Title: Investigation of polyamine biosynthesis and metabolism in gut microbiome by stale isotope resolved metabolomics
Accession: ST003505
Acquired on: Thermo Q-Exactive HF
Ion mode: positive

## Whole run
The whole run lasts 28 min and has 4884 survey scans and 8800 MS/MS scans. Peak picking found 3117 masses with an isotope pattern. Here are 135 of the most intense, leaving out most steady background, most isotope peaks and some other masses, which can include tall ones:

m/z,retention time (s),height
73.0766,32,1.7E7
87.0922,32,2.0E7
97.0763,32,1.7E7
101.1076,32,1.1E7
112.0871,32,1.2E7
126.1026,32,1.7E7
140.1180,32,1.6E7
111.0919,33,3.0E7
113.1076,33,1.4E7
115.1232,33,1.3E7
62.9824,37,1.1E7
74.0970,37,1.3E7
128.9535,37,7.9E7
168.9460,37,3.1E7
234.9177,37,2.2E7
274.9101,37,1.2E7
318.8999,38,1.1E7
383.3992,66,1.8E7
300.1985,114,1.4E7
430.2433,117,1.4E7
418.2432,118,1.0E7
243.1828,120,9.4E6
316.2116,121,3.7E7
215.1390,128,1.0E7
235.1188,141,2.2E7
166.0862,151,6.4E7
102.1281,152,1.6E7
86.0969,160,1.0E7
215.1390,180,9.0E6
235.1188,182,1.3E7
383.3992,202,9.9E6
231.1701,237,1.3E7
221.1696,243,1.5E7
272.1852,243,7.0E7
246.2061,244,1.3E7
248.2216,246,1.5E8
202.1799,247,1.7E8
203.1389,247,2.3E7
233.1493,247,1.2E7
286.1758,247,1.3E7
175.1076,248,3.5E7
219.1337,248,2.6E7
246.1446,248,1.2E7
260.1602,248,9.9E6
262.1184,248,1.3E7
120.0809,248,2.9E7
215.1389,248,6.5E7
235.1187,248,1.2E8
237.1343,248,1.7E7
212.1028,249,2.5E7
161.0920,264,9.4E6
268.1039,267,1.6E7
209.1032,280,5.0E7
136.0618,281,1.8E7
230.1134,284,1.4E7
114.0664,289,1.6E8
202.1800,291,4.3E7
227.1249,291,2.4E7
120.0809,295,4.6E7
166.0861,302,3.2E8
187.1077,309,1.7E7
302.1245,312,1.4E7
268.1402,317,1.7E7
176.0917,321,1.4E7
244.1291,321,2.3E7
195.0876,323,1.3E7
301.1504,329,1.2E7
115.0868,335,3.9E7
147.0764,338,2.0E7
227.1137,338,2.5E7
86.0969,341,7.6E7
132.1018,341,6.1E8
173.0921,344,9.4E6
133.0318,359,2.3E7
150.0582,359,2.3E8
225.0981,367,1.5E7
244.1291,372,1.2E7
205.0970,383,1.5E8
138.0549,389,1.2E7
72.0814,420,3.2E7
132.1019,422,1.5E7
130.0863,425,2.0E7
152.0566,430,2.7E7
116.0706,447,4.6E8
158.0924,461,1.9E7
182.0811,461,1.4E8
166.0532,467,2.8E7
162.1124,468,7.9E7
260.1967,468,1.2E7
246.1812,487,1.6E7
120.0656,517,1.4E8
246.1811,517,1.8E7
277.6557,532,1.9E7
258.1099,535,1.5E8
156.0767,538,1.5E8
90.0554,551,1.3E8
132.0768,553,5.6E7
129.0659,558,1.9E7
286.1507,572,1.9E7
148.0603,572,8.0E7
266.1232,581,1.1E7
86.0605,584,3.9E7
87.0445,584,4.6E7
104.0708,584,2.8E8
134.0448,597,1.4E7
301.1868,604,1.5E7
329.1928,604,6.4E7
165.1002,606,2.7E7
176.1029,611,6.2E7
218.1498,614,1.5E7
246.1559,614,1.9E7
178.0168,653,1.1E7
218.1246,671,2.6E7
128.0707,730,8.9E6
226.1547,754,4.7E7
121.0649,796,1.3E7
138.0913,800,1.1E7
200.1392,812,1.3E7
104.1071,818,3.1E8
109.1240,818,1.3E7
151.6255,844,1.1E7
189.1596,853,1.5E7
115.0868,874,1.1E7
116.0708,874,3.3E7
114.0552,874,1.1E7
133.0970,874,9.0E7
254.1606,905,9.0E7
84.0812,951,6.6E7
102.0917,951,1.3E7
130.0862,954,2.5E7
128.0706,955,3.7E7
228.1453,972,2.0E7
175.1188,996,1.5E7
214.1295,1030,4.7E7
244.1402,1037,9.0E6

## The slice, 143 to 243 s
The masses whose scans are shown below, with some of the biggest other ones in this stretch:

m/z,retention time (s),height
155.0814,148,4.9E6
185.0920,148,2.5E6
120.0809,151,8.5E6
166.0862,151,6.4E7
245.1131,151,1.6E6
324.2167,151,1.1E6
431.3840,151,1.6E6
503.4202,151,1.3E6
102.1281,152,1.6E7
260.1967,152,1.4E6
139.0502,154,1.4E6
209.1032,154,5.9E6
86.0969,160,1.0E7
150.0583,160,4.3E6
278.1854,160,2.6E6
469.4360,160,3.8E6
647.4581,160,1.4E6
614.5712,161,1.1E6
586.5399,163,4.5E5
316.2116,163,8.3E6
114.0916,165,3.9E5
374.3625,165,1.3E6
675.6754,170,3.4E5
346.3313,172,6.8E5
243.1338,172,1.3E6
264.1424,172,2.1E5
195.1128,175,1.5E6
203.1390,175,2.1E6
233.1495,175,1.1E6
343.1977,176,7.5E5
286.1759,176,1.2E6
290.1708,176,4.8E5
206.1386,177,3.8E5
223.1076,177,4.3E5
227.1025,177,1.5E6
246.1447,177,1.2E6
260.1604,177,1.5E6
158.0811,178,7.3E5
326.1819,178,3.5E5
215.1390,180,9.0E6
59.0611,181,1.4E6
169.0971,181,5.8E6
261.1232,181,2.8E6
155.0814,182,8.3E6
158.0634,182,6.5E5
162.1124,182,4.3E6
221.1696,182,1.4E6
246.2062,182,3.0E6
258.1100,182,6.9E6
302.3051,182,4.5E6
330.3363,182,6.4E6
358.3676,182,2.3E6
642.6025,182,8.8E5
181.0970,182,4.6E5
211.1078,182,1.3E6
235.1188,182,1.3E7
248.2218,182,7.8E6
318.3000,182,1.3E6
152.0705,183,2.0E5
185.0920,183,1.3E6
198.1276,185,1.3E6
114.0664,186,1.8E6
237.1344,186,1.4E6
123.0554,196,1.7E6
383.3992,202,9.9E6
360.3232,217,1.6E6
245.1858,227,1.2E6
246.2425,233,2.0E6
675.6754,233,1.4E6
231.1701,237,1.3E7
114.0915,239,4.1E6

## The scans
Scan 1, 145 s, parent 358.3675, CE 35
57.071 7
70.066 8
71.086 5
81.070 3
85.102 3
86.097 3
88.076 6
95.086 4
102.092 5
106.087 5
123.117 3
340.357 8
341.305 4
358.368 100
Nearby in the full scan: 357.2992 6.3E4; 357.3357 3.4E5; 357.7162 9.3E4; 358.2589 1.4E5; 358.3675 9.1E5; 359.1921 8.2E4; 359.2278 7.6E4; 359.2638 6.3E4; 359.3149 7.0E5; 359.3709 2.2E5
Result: Ion formula probably C22H48NO2+. Estimated probability 0.77.
Peak formulas, by exact mass:
- 57.071: C4H9+
- 70.066: C4H8N+
- 71.086: C5H11+
- 81.070: C6H9+
- 85.102: C6H13+
- 86.097: C5H12N+
- 88.076: C4H10NO+
- 95.086: C7H11+
- 102.092: C5H12NO+
- 106.087: C4H12NO2+
- 123.117: C9H15+
- 340.357: C22H46NO+ loss of H2O
- 358.368: C22H48NO2+ (precursor)

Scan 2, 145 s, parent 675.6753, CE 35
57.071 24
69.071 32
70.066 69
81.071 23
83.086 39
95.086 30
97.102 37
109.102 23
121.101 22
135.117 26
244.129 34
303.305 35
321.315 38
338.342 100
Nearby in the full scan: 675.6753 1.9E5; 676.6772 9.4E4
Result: Ion formula probably C44H87N2O2+. Another ion of the same compound would help confirm this. Estimated probability 0.77.
Peak formulas, by exact mass:
- 57.071: C4H9+
- 69.071: C5H9+
- 70.066: C4H8N+
- 81.071: C6H9+
- 83.086: C6H11+
- 95.086: C7H11+
- 97.102: C7H13+
- 109.102: C8H13+
- 121.101: C9H13+
- 135.117: C10H15+
- 303.305: C22H39+
- 338.342: C22H44NO+

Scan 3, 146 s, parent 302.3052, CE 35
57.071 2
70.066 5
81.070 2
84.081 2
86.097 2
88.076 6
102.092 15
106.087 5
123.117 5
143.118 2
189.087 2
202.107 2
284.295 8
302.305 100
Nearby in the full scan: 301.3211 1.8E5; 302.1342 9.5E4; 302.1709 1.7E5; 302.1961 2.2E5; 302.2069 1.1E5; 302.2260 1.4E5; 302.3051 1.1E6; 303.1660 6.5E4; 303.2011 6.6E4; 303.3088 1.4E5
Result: Ion formula C18H40NO2+; adduct and structure open. Estimated probability 1.00.
Peak formulas, by exact mass:
- 57.071: C4H9+
- 81.070: C6H9+
- 123.117: C9H15+
- 284.295: C18H38NO+ loss of H2O
- 302.305: C18H40NO2+ (precursor)

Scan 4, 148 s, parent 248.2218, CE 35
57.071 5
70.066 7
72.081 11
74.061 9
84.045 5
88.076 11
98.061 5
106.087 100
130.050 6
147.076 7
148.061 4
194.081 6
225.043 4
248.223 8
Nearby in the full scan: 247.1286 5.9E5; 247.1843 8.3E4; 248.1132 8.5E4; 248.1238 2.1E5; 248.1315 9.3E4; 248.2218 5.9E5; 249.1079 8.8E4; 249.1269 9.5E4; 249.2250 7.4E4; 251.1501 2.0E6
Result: Ion formula probably C13H30NO3+. Estimated probability 0.83.
Peak formulas, by exact mass:
- 57.071: C4H9+
- 70.066: C4H8N+
- 72.081: C4H10N+
- 74.061: C3H8NO+
- 84.045: C4H6NO+
- 88.076: C4H10NO+
- 98.061: C5H8NO+
- 106.087: C4H12NO2+
- 248.223: C13H30NO3+ (precursor)

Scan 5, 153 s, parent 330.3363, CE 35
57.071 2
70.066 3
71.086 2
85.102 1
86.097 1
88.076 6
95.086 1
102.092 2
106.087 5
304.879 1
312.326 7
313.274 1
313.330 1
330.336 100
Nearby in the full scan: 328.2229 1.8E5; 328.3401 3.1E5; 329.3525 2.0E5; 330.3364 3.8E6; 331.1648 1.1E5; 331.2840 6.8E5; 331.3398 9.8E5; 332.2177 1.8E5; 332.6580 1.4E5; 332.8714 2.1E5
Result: Level 3: related to the [M+H]+ ion of 2,2'-(Tetradecylimino)diethanol, CCCCCCCCCCCCCCN(CCO)CCO, with +C2H4 (+28.0313 Da). Formula C20H43NO2, [M+H]+. Reads as C2H4 more (chain two carbons longer, or two methyls). The scaffold is a hypothesis.
Peak formulas, by exact mass:
- 57.071: C4H9+
- 70.066: C4H8N+
- 71.086: C5H11+
- 85.102: C6H13+
- 86.097: C5H12N+
- 88.076: C4H10NO+
- 102.092: C5H12NO+
- 106.087: C4H12NO2+
- 312.326: C20H42NO+ loss of H2O
- 330.336: C20H44NO2+ (precursor)

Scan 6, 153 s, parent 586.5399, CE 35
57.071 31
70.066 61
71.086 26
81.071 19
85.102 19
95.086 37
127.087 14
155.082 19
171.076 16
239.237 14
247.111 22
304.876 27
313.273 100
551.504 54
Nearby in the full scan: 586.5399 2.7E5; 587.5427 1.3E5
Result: Ion formula C35H72NO5+; adduct and structure open. Estimated probability 1.00. Likely class: Glycerolipids.
Peak formulas, by exact mass:
- 57.071: C4H9+
- 71.086: C5H11+
- 81.071: C6H9+
- 85.102: C6H13+
- 95.086: C7H11+
- 239.237: C16H31O+
- 313.273: C19H37O3+
- 551.504: C35H67O4+ loss of H2O + NH3

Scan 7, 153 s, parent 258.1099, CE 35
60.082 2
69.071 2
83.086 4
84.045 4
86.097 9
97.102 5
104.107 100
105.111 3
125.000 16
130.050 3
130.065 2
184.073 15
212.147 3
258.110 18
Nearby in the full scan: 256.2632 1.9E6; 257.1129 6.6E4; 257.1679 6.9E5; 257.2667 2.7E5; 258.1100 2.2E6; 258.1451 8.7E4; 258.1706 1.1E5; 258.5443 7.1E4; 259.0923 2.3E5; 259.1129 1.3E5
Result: Neutral formula C8H20NO6P ([M+H]+); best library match Glycero-3-phosphocholine, SMILES C[N+](C)(C)CCOP(=O)([O-])OCC(O)CO. (Lipids and lipid-like molecules / Glycerophospholipids).
Peak formulas, by exact mass:
- 60.082: C3H10N+
- 86.097: C5H12N+
- 104.107: C5H14NO+
- 125.000: C2H6O4P+
- 184.073: C5H15NO4P+ loss of C3H6O2
- 258.110: C8H21NO6P+ (precursor)

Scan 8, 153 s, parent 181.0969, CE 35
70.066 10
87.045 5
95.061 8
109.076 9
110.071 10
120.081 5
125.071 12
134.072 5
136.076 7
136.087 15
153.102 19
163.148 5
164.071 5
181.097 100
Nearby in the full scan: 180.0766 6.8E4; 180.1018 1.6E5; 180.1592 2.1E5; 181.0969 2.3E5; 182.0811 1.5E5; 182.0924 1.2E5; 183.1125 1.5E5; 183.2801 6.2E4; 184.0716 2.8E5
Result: Ion formula C9H13N2O2+; adduct and structure open. Estimated probability 0.99.
Peak formulas, by exact mass:
- 70.066: C4H8N+
- 87.045: C4H7O2+ loss of C5H6N2
- 95.061: C5H7N2+ loss of C4H6O2
- 109.076: C6H9N2+ loss of C3H4O2
- 120.081: C8H10N+ loss of CH3NO2
- 125.071: C6H9N2O+ loss of C3H4O
- 136.076: C8H10NO+ loss of CH3NO
- 153.102: C8H13N2O+ loss of CO
- 164.071: C9H10NO2+ loss of NH3
- 181.097: C9H13N2O2+ (precursor)

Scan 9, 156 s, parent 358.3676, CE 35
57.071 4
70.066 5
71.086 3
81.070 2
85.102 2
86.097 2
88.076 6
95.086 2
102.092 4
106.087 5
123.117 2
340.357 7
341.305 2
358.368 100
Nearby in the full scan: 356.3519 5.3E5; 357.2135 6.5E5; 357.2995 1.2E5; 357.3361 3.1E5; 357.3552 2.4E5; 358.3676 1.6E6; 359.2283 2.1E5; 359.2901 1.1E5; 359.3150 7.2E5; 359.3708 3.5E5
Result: Ion formula C22H48NO2+; adduct and structure open. Estimated probability 1.00.
Peak formulas, by exact mass:
- 57.071: C4H9+
- 71.086: C5H11+
- 81.070: C6H9+
- 85.102: C6H13+
- 95.086: C7H11+
- 123.117: C9H15+
- 340.357: C22H46NO+ loss of H2O
- 358.368: C22H48NO2+ (precursor)

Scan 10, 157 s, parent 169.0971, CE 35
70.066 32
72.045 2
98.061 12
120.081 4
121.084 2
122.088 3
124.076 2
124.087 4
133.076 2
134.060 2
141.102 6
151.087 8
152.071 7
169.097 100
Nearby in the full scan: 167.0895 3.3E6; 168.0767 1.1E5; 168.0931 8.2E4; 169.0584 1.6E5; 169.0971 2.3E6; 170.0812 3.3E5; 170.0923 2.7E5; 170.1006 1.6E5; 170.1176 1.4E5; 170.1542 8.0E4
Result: [M+H]+ of C8H12N2O2; best candidate, uncertain: Cyclo(-Ala-Pro), CC1N=C(O)C2CCCN2C1=O. Estimated probability 0.66.
Possible structures for C8H12N2O2 [M+H]+ (probability):
- Cyclo(-Ala-Pro), CC1N=C(O)C2CCCN2C1=O, p=0.66
- N-prop-2-enoylpyrrolidine-2-carboxamide, C=CC(=O)NC(=O)C1CCCN1, p=0.04
- not listed, p=0.30
Peak formulas, by exact mass:
- 70.066: C4H8N+ loss of C4H5NO2
- 72.045: C3H6NO+ loss of C5H7NO
- 98.061: C5H8NO+ loss of C3H5NO
- 124.076: C7H10NO+ loss of CH3NO
- 133.076: C8H9N2+ loss of 2 H2O
- 134.060: C8H8NO+ loss of H2O + NH3
- 141.102: C7H13N2O+ loss of CO
- 151.087: C8H11N2O+ loss of H2O
- 152.071: C8H10NO2+ loss of NH3
- 169.097: C8H13N2O2+ (precursor)

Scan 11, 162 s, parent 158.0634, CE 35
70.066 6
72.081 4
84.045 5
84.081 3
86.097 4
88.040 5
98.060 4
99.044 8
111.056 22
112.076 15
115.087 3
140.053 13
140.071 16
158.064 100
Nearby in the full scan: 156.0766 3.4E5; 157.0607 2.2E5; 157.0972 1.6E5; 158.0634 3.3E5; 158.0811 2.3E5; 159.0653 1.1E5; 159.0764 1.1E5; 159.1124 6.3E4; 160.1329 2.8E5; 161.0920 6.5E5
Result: Mass differences fit H2O to 140.053. Fragments with one fitting formula: 112.076 C6H10NO+, 98.060 C5H8NO+, 86.097 C5H12N+, 84.081 C5H10N+, 84.045 C4H6NO+, 72.081 C4H10N+, 70.066 C4H8N+. No formula scored well. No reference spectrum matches.

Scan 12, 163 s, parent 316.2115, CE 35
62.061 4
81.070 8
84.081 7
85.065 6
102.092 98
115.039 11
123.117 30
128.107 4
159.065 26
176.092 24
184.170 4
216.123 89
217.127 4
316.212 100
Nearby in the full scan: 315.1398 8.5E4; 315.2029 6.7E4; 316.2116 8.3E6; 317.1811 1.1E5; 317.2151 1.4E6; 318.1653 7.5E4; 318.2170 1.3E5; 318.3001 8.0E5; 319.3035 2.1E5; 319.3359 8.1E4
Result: [M+H]+ of C16H29NO5; best candidate, uncertain: COC(=O)CCC(=O)OCCN1C(C)(C)CC(O)CC1(C)C. Estimated probability 0.62. Likely class: Fatty Acyls.
Possible structures for C16H29NO5 [M+H]+ (probability):
- COC(=O)CCC(=O)OCCN1C(C)(C)CC(O)CC1(C)C, p=0.62
- C=C(CC(=O)OC)OOCCN1C(C)(C)CC(O)CC1(C)C, p=0.07
- COC(=O)CCC(=O)OCCN1C(C)(C)CCC(O)C1(C)C, p=0.05
- not listed, p=0.26
Peak formulas, by exact mass:
- 81.070: C6H9+
- 84.081: C5H10N+
- 85.065: C5H9O+
- 102.092: C5H12NO+
- 115.039: C5H7O3+
- 123.117: C9H15+
- 128.107: C7H14NO+
- 159.065: C7H11O4+
- 176.092: C7H14NO4+
- 216.123: C10H18NO4+
- 316.212: C16H30NO5+ (precursor)

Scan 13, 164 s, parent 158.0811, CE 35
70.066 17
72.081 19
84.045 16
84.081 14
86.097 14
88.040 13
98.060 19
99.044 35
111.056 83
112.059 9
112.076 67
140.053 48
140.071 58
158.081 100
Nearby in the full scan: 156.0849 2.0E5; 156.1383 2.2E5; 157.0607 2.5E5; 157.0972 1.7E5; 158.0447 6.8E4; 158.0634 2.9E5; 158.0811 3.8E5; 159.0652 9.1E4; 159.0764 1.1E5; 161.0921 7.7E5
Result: Ion C7H12NO3+, likely [M+H]+ of C7H11NO3; structure open. Estimated probability 0.75.
Peak formulas, by exact mass:
- 70.066: C4H8N+ loss of C3H4O3
- 72.081: C4H10N+ loss of C3H2O3
- 84.045: C4H6NO+ loss of C3H6O2
- 84.081: C5H10N+ loss of C2H2O3
- 86.097: C5H12N+ loss of C2O3
- 88.040: C3H6NO2+ loss of C4H6O
- 98.060: C5H8NO+ loss of C2H4O2
- 99.044: C5H7O2+ loss of C2H5NO
- 112.076: C6H10NO+ loss of CH2O2
- 140.071: C7H10NO2+ loss of H2O
- 158.081: C7H12NO3+ (precursor)

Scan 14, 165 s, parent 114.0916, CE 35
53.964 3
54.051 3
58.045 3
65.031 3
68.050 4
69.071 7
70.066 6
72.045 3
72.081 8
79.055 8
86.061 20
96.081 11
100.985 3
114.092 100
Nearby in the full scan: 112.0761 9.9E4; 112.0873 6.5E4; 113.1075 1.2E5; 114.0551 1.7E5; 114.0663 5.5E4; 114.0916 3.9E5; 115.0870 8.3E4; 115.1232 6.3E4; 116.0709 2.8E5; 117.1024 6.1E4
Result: Ion C6H12NO+, likely [M+H]+ of C6H11NO; structure open. Estimated probability 0.81.
Peak formulas, by exact mass:
- 68.050: C4H6N+ loss of C2H6O
- 69.071: C5H9+ loss of CH3NO
- 70.066: C4H8N+ loss of C2H4O
- 72.045: C3H6NO+ loss of C3H6
- 72.081: C4H10N+ loss of C2H2O
- 79.055: C6H7+ loss of H2O + NH3
- 86.061: C4H8NO+ loss of C2H4
- 96.081: C6H10N+ loss of H2O
- 114.092: C6H12NO+ (precursor)

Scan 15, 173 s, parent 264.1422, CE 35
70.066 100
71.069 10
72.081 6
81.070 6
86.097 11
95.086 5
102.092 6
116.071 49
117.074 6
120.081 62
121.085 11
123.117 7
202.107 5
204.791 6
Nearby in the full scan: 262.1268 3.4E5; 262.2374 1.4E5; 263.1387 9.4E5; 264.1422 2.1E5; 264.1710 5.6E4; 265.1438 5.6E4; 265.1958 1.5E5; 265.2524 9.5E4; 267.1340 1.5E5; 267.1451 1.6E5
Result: Fragments with one fitting formula: 123.117 C9H15+, 120.081 C8H10N+, 102.092 C5H12NO+, 95.086 C7H11+, 86.097 C5H12N+, 81.070 C6H9+, 72.081 C4H10N+, 70.066 C4H8N+. No formula scored well. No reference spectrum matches.

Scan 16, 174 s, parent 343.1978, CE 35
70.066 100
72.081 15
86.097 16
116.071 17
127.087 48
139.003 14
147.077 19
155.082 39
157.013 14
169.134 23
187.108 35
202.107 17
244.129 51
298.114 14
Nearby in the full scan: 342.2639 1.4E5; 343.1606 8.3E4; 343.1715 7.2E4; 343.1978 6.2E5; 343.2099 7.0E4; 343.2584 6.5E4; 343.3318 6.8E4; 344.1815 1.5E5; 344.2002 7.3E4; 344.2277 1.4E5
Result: Ion C15H27N4O5+, likely [M+H]+ of C15H26N4O5; structure open. Estimated probability 0.96.
Peak formulas, by exact mass:
- 70.066: C4H8N+
- 72.081: C4H10N+
- 86.097: C5H12N+
- 116.071: C5H10NO2+
- 127.087: C6H11N2O+
- 147.077: C5H11N2O3+
- 155.082: C7H11N2O2+
- 157.013: C6H5O5+
- 169.134: C9H17N2O+
- 187.108: C8H15N2O3+
- 202.107: C9H16NO4+
- 244.129: C10H18N3O4+ loss of C5H9NO

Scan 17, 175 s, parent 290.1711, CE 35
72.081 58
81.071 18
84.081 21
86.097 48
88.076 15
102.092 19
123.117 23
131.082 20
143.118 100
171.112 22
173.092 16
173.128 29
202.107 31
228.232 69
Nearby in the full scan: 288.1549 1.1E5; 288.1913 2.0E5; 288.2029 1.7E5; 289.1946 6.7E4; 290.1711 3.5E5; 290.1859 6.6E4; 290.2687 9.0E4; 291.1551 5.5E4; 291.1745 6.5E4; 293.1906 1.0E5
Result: Ion formula probably C12H24N3O5+. The call may need more than this one scan. Estimated probability 0.78.
Possible structures for C12H23N3O5 [M+H]+ (probability):
- Leu-Ala-Ser, CC(C)CC(N)C(=O)NC(C)C(=O)NC(CO)C(=O)O, p=0.11
- not listed, p=0.89
Peak formulas, by exact mass:
- 72.081: C4H10N+
- 81.071: C6H9+
- 84.081: C5H10N+
- 86.097: C5H12N+
- 88.076: C4H10NO+
- 102.092: C5H12NO+
- 123.117: C9H15+
- 131.082: C5H11N2O2+
- 143.118: C7H15N2O+
- 171.112: C8H15N2O2+
- 173.092: C7H13N2O3+
- 173.128: C8H17N2O2+
- 202.107: C9H16NO4+ loss of C3H8N2O

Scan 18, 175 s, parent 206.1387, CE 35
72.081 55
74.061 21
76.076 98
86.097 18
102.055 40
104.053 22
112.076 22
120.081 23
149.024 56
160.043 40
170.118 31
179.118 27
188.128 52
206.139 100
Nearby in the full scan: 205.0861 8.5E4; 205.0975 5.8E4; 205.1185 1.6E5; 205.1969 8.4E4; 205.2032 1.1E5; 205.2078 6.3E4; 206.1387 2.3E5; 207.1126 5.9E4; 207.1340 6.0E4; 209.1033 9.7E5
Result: Mass differences fit H2O to 188.128, 2 H2O to 170.118. Fragments with one fitting formula: 102.055 C4H8NO2+, 86.097 C5H12N+, 76.076 C3H10NO+, 72.081 C4H10N+. No formula scored well. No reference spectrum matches.

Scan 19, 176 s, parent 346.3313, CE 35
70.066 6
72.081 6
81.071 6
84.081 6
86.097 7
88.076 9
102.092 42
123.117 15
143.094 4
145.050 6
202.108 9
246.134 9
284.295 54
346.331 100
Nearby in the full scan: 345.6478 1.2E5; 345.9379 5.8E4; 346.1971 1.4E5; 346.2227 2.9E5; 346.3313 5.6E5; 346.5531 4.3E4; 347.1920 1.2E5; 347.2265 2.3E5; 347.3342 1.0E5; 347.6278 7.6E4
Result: Ion formula C20H44NO3+; adduct and structure open. Estimated probability 0.99.
Possible structures (probability):
- 2-[2-(2-hydroxyethoxy)ethyl-tetradecylamino]ethanol, CCCCCCCCCCCCCCN(CCO)CCOCCO as [M+H]+, p=0.25
- Glycol stearate, CCCCCCCCCCCCCCCCCC(=O)OCCO as [M+NH4]+, p=0.03
- not listed, p=0.72
Peak formulas, by exact mass:
- 70.066: C4H8N+
- 72.081: C4H10N+
- 81.071: C6H9+
- 84.081: C5H10N+
- 86.097: C5H12N+
- 88.076: C4H10NO+
- 102.092: C5H12NO+
- 123.117: C9H15+
- 284.295: C18H38NO+ loss of C2H6O2
- 346.331: C20H44NO3+ (precursor)

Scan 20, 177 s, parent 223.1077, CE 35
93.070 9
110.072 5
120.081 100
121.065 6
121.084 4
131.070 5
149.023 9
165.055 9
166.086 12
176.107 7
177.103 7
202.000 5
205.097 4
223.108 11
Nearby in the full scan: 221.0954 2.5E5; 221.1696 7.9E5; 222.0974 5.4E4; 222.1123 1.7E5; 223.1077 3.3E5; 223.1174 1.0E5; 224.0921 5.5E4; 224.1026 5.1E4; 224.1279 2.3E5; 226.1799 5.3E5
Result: Ion C11H15N2O3+, likely [M+H]+ of C11H14N2O3; structure open. Estimated probability 1.00. Likely class: Carboxylic acids and derivatives.
Peak formulas, by exact mass:
- 93.070: C7H9+
- 120.081: C8H10N+
- 121.065: C8H9O+
- 131.070: C6H11O3+ loss of C5H4N2
- 149.023: C8H5O3+ loss of C3H10N2
- 165.055: C9H9O3+ loss of C2H6N2
- 166.086: C9H12NO2+ loss of C2H3NO
- 177.103: C10H13N2O+ loss of CH2O2
- 223.108: C11H15N2O3+ (precursor)

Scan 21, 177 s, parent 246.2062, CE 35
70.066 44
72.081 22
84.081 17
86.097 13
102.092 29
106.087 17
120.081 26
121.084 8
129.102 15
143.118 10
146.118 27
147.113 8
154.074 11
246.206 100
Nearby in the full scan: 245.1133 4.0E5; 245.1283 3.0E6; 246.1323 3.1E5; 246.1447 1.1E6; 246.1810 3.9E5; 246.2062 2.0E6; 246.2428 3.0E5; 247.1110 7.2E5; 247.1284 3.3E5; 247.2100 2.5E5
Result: Ion formula C13H28NO3+; adduct and structure open. Estimated probability 0.99.
Peak formulas, by exact mass:
- 70.066: C4H8N+
- 72.081: C4H10N+
- 84.081: C5H10N+
- 86.097: C5H12N+
- 102.092: C5H12NO+
- 106.087: C4H12NO2+
- 120.081: C8H10N+
- 146.118: C7H16NO2+
- 246.206: C13H28NO3+ (precursor)

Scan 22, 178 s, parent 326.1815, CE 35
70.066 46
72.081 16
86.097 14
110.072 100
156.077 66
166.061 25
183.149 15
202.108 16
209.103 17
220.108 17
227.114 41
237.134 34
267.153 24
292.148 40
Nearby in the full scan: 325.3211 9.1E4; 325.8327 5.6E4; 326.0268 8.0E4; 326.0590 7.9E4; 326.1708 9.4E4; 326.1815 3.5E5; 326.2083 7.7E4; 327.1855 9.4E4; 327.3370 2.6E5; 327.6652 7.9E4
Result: Ion C14H24N5O4+, likely [M+H]+ of C14H23N5O4; structure open. Estimated probability 0.96. Likely class: Polypeptides.
Peak formulas, by exact mass:
- 70.066: C4H8N+
- 72.081: C4H10N+
- 86.097: C5H12N+
- 110.072: C5H8N3+
- 156.077: C6H10N3O2+
- 166.061: C7H8N3O2+
- 183.149: C10H19N2O+
- 202.108: C9H16NO4+
- 209.103: C9H13N4O2+
- 220.108: C11H14N3O2+
- 227.114: C9H15N4O3+ loss of C5H9NO
- 237.134: C11H17N4O2+ loss of C3H7NO2

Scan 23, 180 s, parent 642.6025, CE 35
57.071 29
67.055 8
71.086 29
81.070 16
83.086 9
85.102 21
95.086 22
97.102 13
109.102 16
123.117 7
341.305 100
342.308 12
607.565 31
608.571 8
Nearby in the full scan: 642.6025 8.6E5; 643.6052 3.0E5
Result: The fragments point to diacylglycerol: DG 18:0_18:0, C39H76O5, [M+NH4]+.
Peak formulas, by exact mass:
- 57.071: C4H9+
- 67.055: C5H7+
- 71.086: C5H11+
- 81.070: C6H9+
- 83.086: C6H11+
- 85.102: C6H13+
- 95.086: C7H11+
- 97.102: C7H13+
- 109.102: C8H13+
- 123.117: C9H15+
- 341.305: C21H41O3+

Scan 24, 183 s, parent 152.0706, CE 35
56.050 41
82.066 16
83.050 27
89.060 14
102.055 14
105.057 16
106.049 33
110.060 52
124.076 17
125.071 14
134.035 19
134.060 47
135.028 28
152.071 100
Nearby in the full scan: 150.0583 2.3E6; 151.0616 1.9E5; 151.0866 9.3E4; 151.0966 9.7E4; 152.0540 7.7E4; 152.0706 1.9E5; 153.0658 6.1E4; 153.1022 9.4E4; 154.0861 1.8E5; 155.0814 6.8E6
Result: This mass peaks at the same time as that of scan 10, and together they fit one molecule, C8H12N2O2, as [M+H]+ there and [M+H-NH3]+ here. The ion is then C8H10NO2+.
Possible structures for C8H9NO2 [M+H]+ (probability):
- Acetaminophen, CC(=O)Nc1ccc(O)cc1, p=0.31
- 8-methyl-6,7-dihydropyrrolizine-1,5-dione, CC12CCC(=O)N1C=CC2=O, p=0.08
- not listed, p=0.61
Peak formulas, by exact mass:
- 56.050: C3H6N+ loss of C5H4O2
- 82.066: C5H8N+ loss of C3H2O2
- 83.050: C5H7O+ loss of C3H3NO
- 102.055: C4H8NO2+ loss of C4H2
- 105.057: C7H7N+•
- 110.060: C6H8NO+ loss of C2H2O
- 124.076: C7H10NO+ loss of CO
- 134.060: C8H8NO+ loss of H2O
- 152.071: C8H10NO2+ (precursor)

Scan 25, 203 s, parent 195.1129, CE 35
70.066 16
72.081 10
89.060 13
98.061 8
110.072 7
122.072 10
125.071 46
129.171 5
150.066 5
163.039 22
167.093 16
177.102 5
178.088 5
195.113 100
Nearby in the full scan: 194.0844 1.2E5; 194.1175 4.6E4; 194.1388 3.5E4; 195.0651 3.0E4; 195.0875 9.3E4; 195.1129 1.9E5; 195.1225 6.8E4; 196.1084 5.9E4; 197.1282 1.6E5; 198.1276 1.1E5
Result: Ion formula probably C10H15N2O2+. Estimated probability 0.85.
Peak formulas, by exact mass:
- 70.066: C4H8N+
- 72.081: C4H10N+
- 98.061: C5H8NO+ loss of C5H7NO
- 125.071: C6H9N2O+ loss of C4H6O
- 195.113: C10H15N2O2+ (precursor)

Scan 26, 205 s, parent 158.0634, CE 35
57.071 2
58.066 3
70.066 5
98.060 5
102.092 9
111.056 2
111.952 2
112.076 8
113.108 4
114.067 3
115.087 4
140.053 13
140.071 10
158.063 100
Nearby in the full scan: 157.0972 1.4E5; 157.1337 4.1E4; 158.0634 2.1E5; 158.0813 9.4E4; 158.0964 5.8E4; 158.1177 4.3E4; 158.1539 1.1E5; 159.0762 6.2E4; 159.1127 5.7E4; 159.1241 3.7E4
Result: Ion C7H12NOS+, likely [M+H]+ of C7H11NOS; structure open. Estimated probability 0.73. The spectrum may be mixed.
Peak formulas, by exact mass:
- 57.071: C4H9+
- 58.066: C3H8N+ loss of C4H4OS
- 70.066: C4H8N+ loss of C3H4OS
- 98.060: C5H8NO+ loss of C2H4S
- 112.076: C6H10NO+ loss of CH2S
- 140.053: C7H10NS+ loss of H2O
- 158.063: C7H12NOS+ (precursor)

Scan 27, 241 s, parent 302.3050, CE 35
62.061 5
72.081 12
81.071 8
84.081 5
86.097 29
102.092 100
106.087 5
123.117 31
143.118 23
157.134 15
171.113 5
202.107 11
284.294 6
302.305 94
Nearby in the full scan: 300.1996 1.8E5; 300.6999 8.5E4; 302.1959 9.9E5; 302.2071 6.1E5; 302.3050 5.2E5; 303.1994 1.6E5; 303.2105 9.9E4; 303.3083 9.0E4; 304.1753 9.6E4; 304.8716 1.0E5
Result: Ion formula C18H40NO2+; adduct and structure open. Estimated probability 1.00.
Peak formulas, by exact mass:
- 81.071: C6H9+
- 123.117: C9H15+
- 302.305: C18H40NO2+ (precursor)

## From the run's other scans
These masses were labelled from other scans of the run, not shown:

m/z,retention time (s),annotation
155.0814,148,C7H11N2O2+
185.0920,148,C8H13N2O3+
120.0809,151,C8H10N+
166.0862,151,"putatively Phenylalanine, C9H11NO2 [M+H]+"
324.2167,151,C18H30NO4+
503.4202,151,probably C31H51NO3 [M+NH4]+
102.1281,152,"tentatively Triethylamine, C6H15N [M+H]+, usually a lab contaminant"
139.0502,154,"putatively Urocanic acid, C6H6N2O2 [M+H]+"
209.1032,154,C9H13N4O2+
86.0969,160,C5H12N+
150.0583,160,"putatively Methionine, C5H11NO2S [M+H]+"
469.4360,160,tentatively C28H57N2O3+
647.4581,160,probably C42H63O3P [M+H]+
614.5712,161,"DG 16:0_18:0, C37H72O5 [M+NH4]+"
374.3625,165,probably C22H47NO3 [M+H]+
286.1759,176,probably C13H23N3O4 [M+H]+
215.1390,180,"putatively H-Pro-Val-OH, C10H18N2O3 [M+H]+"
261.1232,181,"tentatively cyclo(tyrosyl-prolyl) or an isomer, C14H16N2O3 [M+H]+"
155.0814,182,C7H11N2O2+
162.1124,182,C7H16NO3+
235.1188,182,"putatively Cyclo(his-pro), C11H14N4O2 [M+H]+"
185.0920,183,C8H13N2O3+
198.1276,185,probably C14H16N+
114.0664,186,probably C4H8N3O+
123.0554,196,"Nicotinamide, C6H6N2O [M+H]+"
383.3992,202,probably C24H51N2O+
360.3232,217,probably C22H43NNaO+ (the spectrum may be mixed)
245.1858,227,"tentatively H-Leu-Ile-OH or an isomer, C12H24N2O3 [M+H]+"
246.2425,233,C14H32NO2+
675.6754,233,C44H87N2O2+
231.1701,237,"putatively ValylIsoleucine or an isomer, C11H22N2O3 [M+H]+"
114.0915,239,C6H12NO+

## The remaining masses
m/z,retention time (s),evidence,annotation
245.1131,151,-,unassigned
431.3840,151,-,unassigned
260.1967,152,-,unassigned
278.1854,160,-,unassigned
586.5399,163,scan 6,C35H72NO5+
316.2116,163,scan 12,"tentatively COC(=O)CCC(=O)OCCN1C(C)(C)CC(O)CC1(C)C, C16H29NO5 [M+H]+, usually a lab contaminant"
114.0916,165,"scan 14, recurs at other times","probably C6H11NO [M+H]+ (perhaps background, or a peak's tail)"
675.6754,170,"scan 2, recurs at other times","tentatively C44H87N2O2+ (perhaps background, or a peak's tail)"
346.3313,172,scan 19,C20H44NO3+
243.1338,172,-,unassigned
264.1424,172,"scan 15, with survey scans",probably an isotope peak of 263.1387
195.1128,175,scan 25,tentatively C10H15N2O2+
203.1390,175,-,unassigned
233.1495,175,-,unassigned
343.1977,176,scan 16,probably C15H26N4O5 [M+H]+
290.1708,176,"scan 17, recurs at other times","tentatively C12H24N3O5+ (perhaps background, or a peak's tail)"
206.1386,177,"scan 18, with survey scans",probably an isotope peak of 203.1390
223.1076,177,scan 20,probably C11H14N2O3 [M+H]+
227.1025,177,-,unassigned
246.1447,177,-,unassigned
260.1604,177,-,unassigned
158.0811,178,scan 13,probably C7H11NO3 [M+H]+
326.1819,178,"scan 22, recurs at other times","probably C14H23N5O4 [M+H]+ (perhaps background, or a peak's tail)"
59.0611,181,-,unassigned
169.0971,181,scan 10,"tentatively Cyclo(-Ala-Pro), C8H12N2O2 [M+H]+"
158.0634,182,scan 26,probably C7H11NOS [M+H]+ (the spectrum may be mixed)
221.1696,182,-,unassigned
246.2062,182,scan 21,C13H28NO3+
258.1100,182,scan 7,"putatively Glycero-3-phosphocholine, C8H20NO6P [M+H]+"
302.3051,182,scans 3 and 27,C18H40NO2+
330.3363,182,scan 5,probably C20H43NO2 [M+H]+
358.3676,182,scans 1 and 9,tentatively C22H48NO2+
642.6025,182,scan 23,"DG 18:0_18:0, C39H76O5 [M+NH4]+"
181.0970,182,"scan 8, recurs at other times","C9H13N2O2+ (perhaps background, or a peak's tail)"
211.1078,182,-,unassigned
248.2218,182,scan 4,tentatively C13H30NO3+
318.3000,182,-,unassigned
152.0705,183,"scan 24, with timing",probably [M+H-NH3]+ of the molecule that gives 169.0971 (tentatively Cyclo(-Ala-Pro))
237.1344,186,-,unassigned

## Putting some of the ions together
- At 181 s, 2 masses probably come from one molecule, tentatively Cyclo(-Ala-Pro) (C8H12N2O2): 169.0971 [M+H]+ and 152.0705 [M+H-NH3]+.